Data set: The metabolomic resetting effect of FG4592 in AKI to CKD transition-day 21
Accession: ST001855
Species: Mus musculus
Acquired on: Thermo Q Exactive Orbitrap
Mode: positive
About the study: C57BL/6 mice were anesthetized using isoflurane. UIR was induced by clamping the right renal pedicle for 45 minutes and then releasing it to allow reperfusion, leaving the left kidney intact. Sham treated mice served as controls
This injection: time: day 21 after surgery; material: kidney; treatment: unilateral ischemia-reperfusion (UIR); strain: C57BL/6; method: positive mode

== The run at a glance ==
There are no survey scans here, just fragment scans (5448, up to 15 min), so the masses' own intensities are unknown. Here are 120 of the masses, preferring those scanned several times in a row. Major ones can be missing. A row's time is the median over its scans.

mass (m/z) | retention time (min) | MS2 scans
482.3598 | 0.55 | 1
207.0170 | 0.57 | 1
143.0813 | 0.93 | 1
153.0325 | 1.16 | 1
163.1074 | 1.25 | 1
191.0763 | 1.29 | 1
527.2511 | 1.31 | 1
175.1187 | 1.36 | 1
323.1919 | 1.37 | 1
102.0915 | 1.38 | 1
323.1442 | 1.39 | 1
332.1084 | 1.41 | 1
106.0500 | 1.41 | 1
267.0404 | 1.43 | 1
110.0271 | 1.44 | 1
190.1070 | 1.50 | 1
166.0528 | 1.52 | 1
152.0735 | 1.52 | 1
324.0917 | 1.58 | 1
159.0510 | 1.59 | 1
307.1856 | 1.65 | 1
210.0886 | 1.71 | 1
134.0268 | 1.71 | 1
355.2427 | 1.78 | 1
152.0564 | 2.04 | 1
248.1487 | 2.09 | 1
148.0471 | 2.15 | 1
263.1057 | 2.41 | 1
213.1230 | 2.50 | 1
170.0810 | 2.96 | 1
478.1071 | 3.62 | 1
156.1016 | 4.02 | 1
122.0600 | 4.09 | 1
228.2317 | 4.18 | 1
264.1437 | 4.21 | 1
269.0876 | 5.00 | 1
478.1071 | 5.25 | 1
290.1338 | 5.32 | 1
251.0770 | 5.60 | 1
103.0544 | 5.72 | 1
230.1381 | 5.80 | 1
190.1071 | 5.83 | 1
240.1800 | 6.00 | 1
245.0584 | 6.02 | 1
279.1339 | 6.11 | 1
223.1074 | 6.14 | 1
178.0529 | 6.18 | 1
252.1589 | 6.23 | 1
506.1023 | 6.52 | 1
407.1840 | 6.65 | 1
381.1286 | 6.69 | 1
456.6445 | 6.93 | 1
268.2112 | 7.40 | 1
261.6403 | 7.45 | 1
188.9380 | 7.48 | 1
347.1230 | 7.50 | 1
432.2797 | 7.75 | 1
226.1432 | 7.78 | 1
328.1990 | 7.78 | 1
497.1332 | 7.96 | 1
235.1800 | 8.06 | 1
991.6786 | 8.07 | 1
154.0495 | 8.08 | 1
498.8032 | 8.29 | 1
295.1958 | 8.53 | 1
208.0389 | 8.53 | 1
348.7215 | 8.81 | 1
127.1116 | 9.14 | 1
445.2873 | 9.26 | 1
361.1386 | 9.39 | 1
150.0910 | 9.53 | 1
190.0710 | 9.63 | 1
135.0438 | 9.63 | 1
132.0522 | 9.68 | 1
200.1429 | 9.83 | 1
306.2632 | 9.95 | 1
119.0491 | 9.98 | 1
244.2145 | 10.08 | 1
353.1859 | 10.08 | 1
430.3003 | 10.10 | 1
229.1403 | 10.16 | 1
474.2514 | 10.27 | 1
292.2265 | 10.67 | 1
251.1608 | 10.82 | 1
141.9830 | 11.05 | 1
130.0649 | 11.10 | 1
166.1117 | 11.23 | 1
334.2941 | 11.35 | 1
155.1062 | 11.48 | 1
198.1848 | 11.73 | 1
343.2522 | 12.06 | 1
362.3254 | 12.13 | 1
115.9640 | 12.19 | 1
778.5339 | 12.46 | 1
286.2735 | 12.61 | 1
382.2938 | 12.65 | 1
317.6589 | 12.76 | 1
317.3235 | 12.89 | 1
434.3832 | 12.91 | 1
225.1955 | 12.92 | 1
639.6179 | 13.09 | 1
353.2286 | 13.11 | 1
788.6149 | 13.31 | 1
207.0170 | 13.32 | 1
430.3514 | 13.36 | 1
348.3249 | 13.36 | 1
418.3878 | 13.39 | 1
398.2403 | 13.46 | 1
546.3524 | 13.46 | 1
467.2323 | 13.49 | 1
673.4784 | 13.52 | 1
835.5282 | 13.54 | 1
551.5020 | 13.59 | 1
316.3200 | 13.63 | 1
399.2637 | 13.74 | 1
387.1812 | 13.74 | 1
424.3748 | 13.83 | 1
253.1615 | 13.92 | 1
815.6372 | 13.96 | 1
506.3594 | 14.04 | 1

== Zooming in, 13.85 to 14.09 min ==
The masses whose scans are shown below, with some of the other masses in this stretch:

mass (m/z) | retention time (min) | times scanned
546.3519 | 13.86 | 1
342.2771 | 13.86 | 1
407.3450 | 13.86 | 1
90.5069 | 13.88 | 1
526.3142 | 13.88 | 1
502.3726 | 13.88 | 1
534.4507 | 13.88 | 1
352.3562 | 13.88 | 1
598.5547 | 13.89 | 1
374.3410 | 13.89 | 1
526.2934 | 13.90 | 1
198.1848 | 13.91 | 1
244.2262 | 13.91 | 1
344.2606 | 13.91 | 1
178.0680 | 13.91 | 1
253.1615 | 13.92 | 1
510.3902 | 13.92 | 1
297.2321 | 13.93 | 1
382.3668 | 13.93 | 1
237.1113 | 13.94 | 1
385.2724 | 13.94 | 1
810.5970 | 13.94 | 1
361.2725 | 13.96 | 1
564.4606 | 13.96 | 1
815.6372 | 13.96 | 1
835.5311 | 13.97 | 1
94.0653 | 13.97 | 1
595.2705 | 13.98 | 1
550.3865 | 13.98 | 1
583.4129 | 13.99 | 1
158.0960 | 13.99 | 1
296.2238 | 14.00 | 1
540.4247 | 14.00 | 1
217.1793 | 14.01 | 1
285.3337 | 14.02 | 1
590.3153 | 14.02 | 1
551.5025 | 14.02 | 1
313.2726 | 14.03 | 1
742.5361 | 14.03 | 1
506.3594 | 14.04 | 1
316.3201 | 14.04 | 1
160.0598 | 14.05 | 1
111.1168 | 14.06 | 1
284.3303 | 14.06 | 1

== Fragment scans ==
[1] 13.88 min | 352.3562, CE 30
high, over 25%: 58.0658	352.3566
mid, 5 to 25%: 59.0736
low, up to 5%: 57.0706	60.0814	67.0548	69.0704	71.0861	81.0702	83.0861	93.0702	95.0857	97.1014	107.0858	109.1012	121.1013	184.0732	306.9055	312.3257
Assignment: Ion formula C23H46NO+; adduct and structure open. Estimated probability 0.99.
Peaks:
58.0658 C3H8N+
60.0814 C3H10N+
81.0702 C6H9+
83.0861 C6H11+
95.0857 C7H11+
109.1012 C8H13+
312.3257 C20H42NO+ loss of C3H4
352.3566 C23H46NO+ (precursor)
Possible structures for C23H46NO [M]+ (probability):
CCCCCCCCC=CCCCCCCCCC(=O)C[N+](C)(C)C (in silico), p=8%
trimethyl-[(Z)-3-oxoicos-11-en-2-yl]azanium, CCCCCCCCC=CCCCCCCCC(=O)C(C)[N+](C)(C)C, p=4%
none of these, p=88%

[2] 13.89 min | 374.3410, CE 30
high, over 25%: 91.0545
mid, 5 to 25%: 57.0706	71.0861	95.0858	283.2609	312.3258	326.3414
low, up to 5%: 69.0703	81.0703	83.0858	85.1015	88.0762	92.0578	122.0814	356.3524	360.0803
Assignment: Ion formula C25H44NO+; adduct and structure open. Estimated probability 1.00. Class: Fatty Acyls.
Peaks:
57.0706 C4H9+
71.0861 C5H11+
91.0545 C7H7+
95.0858 C7H11+

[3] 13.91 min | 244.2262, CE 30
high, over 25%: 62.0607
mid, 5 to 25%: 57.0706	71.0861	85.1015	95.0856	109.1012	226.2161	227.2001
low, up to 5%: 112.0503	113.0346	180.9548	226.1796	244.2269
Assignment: N-lauroylethanolamine, CCCCCCCCCCCC(=O)NCCO or a close isomer (C14H29NO2, [M+H]+). Estimated probability 0.92. Class: Organonitrogen compounds.
Peaks:
57.0706 C4H9+
62.0607 C2H8NO+
71.0861 C5H11+
85.1015 C6H13+
95.0856 C7H11+
109.1012 C8H13+
226.2161 C14H28NO+ loss of H2O
227.2001 C14H27O2+ loss of NH3
244.2269 C14H30NO2+ (precursor)

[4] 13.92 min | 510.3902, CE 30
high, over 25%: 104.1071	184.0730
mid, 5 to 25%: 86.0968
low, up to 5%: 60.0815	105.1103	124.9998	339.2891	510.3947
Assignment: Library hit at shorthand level: LPC O-18:0 | C26H56NO6P | [M+H]+. (ether lysophosphatidylcholine).
Peaks:
60.0815 C3H10N+
86.0968 C5H12N+
104.1071 C5H14NO+
124.9998 C2H6O4P+
184.0730 C5H15NO4P+
510.3947 C26H57NO6P+ (precursor)

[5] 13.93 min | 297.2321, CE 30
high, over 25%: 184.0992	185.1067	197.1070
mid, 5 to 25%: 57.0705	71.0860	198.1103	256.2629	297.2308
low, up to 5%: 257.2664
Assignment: Likely formula C20H28N2 ([M+H]+, ion C20H29N2+). Estimated probability 0.99. Class: Organonitrogen compounds.
Peaks:
57.0705 C4H9+
71.0860 C5H11+
184.0992 C12H12N2+•
185.1067 C12H13N2+
197.1070 C13H13N2+
297.2308 C20H29N2+ (precursor)

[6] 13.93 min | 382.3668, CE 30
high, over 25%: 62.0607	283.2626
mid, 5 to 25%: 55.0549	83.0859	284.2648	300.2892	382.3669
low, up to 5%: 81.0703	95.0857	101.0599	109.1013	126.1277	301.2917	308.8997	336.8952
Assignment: Lipid: NAE 22:1 (C24H47NO2, [M+H]+).
Peaks:
55.0549 C4H7+
62.0607 C2H8NO+
83.0859 C6H11+
283.2626 C18H35O2+ loss of C6H13N
300.2892 C18H38NO2+ loss of C6H10
382.3669 C24H48NO2+ (precursor)

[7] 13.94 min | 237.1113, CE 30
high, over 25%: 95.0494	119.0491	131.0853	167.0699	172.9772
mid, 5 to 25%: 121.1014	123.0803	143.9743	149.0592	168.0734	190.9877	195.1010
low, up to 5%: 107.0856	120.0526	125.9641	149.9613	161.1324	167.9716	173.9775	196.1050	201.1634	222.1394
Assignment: Ion formula C13H17O4+; adduct and structure open. Estimated probability 0.92.
Peaks:
95.0494 C6H7O+
107.0856 C8H11+
119.0491 C8H7O+
121.1014 C9H13+
123.0803 C8H11O+
131.0853 C10H11+
149.0592 C9H9O2+ loss of C4H8O2
167.0699 C9H11O3+ loss of C4H6O
195.1010 C11H15O3+ loss of C2H2O

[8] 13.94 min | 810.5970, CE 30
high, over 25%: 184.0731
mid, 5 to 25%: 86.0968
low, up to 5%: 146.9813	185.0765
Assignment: Likely formula C46H84NO8P ([M+H]+, ion C46H85NO8P+). Estimated probability 0.93. Class: Glycerophospholipids.
Peaks:
86.0968 C5H12N+
184.0731 C5H15NO4P+

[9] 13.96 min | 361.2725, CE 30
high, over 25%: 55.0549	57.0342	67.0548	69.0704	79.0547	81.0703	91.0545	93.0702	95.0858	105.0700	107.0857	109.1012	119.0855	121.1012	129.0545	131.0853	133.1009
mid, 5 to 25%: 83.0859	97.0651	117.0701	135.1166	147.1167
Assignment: Ion formula C23H37O3+; adduct and structure open. Estimated probability 1.00.
Peaks:
55.0549 C4H7+
57.0342 C3H5O+
67.0548 C5H7+
69.0704 C5H9+
79.0547 C6H7+
81.0703 C6H9+
83.0859 C6H11+
91.0545 C7H7+
93.0702 C7H9+
95.0858 C7H11+
97.0651 C6H9O+
105.0700 C8H9+
107.0857 C8H11+
109.1012 C8H13+
117.0701 C9H9+
119.0855 C9H11+
121.1012 C9H13+
129.0545 C6H9O3+
131.0853 C10H11+
133.1009 C10H13+
135.1166 C10H15+
147.1167 C11H15+

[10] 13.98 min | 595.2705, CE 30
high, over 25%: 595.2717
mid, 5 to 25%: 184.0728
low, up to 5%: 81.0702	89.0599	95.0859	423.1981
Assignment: By mass alone: 95.0859 C7H11+, 89.0599 C4H9O2+, 81.0702 C6H9+. Formula candidates: C36H40N2O4P+, score 0.12. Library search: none.

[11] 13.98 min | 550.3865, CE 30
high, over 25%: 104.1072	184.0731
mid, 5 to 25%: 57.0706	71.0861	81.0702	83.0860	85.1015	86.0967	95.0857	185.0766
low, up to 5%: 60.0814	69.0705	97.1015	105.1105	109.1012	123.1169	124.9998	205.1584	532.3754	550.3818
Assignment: LPC 20:1, C28H56NO7P, [M+H]+; lysophosphatidylcholine by its class-specific fragments.
Peaks:
57.0706 C4H9+
71.0861 C5H11+
81.0702 C6H9+
83.0860 C6H11+
85.1015 C6H13+
86.0967 C5H12N+
95.0857 C7H11+
104.1072 C5H14NO+
109.1012 C8H13+
184.0731 C5H15NO4P+
550.3818 C28H57NO7P+ (precursor)

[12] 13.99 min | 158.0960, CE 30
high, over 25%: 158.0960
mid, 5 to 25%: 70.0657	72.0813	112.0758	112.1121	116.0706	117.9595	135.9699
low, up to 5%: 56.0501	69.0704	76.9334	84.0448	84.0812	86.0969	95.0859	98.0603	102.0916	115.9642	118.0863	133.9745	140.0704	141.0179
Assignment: By mass alone: 95.0859 C7H11+, 84.0812 C5H10N+, 70.0657 C4H8N+, 69.0704 C5H9+. Often a marker: 70.0657 (proline immonium); isomers are possible. No formula scored well. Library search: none.

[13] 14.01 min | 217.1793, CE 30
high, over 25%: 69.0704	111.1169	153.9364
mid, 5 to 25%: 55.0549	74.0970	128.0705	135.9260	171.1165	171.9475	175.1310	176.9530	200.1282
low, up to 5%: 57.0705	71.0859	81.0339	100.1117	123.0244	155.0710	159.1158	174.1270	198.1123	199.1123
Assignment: Likely formula C12H24O3 ([M+H]+, ion C12H25O3+). Estimated probability 0.98.
Peaks:
55.0549 C4H7+
57.0705 C4H9+
69.0704 C5H9+
71.0859 C5H11+
111.1169 C8H15+

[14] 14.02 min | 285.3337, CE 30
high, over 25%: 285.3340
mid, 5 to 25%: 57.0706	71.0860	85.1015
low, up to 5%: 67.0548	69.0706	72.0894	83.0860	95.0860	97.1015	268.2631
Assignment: Best ion formula, uncertain: C19H42N+. What was isolated is the M+1 isotope of that ion. Estimated probability 0.70.

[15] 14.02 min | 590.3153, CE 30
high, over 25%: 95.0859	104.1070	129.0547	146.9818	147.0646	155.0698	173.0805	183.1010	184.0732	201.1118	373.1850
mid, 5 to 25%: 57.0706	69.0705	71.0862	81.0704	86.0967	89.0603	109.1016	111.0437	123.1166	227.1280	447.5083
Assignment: By mass alone: 129.0547 C6H9O3+, 123.1166 C9H15+, 111.0437 C6H7O2+, 109.1016 C8H13+, 104.1070 C5H14NO+, 95.0859 C7H11+, 89.0603 C4H9O2+, 86.0967 C5H12N+, 81.0704 C6H9+, 71.0862 C5H11+. Often a marker: 104.1070 (choline); isomers are possible. No formula scored well. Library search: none.

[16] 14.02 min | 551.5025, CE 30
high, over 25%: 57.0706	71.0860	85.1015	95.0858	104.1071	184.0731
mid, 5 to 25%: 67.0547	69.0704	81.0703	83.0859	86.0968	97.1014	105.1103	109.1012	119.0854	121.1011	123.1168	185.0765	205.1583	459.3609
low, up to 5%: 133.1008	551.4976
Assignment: By mass alone: 123.1168 C9H15+, 121.1011 C9H13+, 119.0854 C9H11+, 109.1012 C8H13+, 104.1071 C5H14NO+, 97.1014 C7H13+, 95.0858 C7H11+, 86.0968 C5H12N+, 85.1015 C6H13+, 83.0859 C6H11+, 81.0703 C6H9+, 71.0860 C5H11+, 69.0704 C5H9+, 67.0547 C5H7+. Often a marker: 104.1071 (choline); isomers are possible. No formula scored well. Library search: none. The spectrum may be mixed.

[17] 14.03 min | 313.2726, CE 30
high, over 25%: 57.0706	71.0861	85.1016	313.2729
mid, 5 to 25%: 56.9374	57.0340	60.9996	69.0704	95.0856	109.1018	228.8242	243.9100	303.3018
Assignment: Likely the lipid MG 16:0 (C19H38O4, [M+H-H2O]+). Estimated probability 0.86.
Peaks:
57.0340 C3H5O+
57.0706 C4H9+
69.0704 C5H9+
71.0861 C5H11+
85.1016 C6H13+
95.0856 C7H11+
109.1018 C8H13+
313.2729 C19H37O3+ (precursor)

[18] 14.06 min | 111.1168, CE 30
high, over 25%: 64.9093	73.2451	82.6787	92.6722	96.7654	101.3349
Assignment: Best ion formula, uncertain: C8H15+. A better scan would help confirm this. Much of the strong signal is not assigned to this ion.

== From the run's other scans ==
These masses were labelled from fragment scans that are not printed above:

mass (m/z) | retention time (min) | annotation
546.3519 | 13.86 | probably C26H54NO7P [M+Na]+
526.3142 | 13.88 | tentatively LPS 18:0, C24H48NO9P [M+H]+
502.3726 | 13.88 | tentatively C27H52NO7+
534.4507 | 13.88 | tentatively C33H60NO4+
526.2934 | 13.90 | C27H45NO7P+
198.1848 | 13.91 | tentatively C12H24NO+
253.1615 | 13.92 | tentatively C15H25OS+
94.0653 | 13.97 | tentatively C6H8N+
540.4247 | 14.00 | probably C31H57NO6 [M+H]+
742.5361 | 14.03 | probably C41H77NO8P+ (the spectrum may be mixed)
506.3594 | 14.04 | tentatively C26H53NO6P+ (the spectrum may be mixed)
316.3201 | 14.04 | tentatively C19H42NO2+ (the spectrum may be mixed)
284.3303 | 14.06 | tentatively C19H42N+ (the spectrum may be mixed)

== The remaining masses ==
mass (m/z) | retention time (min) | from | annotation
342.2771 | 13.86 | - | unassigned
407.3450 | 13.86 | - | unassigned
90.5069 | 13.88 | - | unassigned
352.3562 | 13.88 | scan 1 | C23H46NO+
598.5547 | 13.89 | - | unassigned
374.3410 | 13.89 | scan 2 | C25H44NO+
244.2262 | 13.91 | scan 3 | N-lauroylethanolamine or an isomer, C14H29NO2 [M+H]+
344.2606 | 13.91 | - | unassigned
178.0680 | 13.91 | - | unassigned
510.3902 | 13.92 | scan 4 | putatively LPC O-18:0, C26H56NO6P [M+H]+
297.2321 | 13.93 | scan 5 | probably C20H28N2 [M+H]+
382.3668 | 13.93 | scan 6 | NAE 22:1, C24H47NO2 [M+H]+
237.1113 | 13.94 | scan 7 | C13H17O4+
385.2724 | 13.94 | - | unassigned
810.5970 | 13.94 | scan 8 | probably C46H84NO8P [M+H]+
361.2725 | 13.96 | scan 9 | C23H37O3+
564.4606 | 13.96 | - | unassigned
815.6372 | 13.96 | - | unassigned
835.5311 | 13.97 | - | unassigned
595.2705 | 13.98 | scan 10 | unassigned
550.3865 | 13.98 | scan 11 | LPC 20:1, C28H56NO7P [M+H]+
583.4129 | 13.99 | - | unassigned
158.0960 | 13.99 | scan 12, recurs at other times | unassigned (perhaps background, or a peak's tail)
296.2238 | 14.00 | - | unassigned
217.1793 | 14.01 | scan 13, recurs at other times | probably C12H24O3 [M+H]+ (perhaps background, or a peak's tail)
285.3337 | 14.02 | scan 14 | perhaps an isotope peak of C19H42N+
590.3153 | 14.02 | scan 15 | unassigned
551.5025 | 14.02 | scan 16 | unassigned
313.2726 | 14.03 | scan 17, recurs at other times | likely MG 16:0, C19H38O4 [M+H-H2O]+ (perhaps background, or a peak's tail)
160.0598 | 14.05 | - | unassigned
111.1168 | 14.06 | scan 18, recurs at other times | tentatively C8H15+ (the spectrum may be mixed) (perhaps background, or a peak's tail)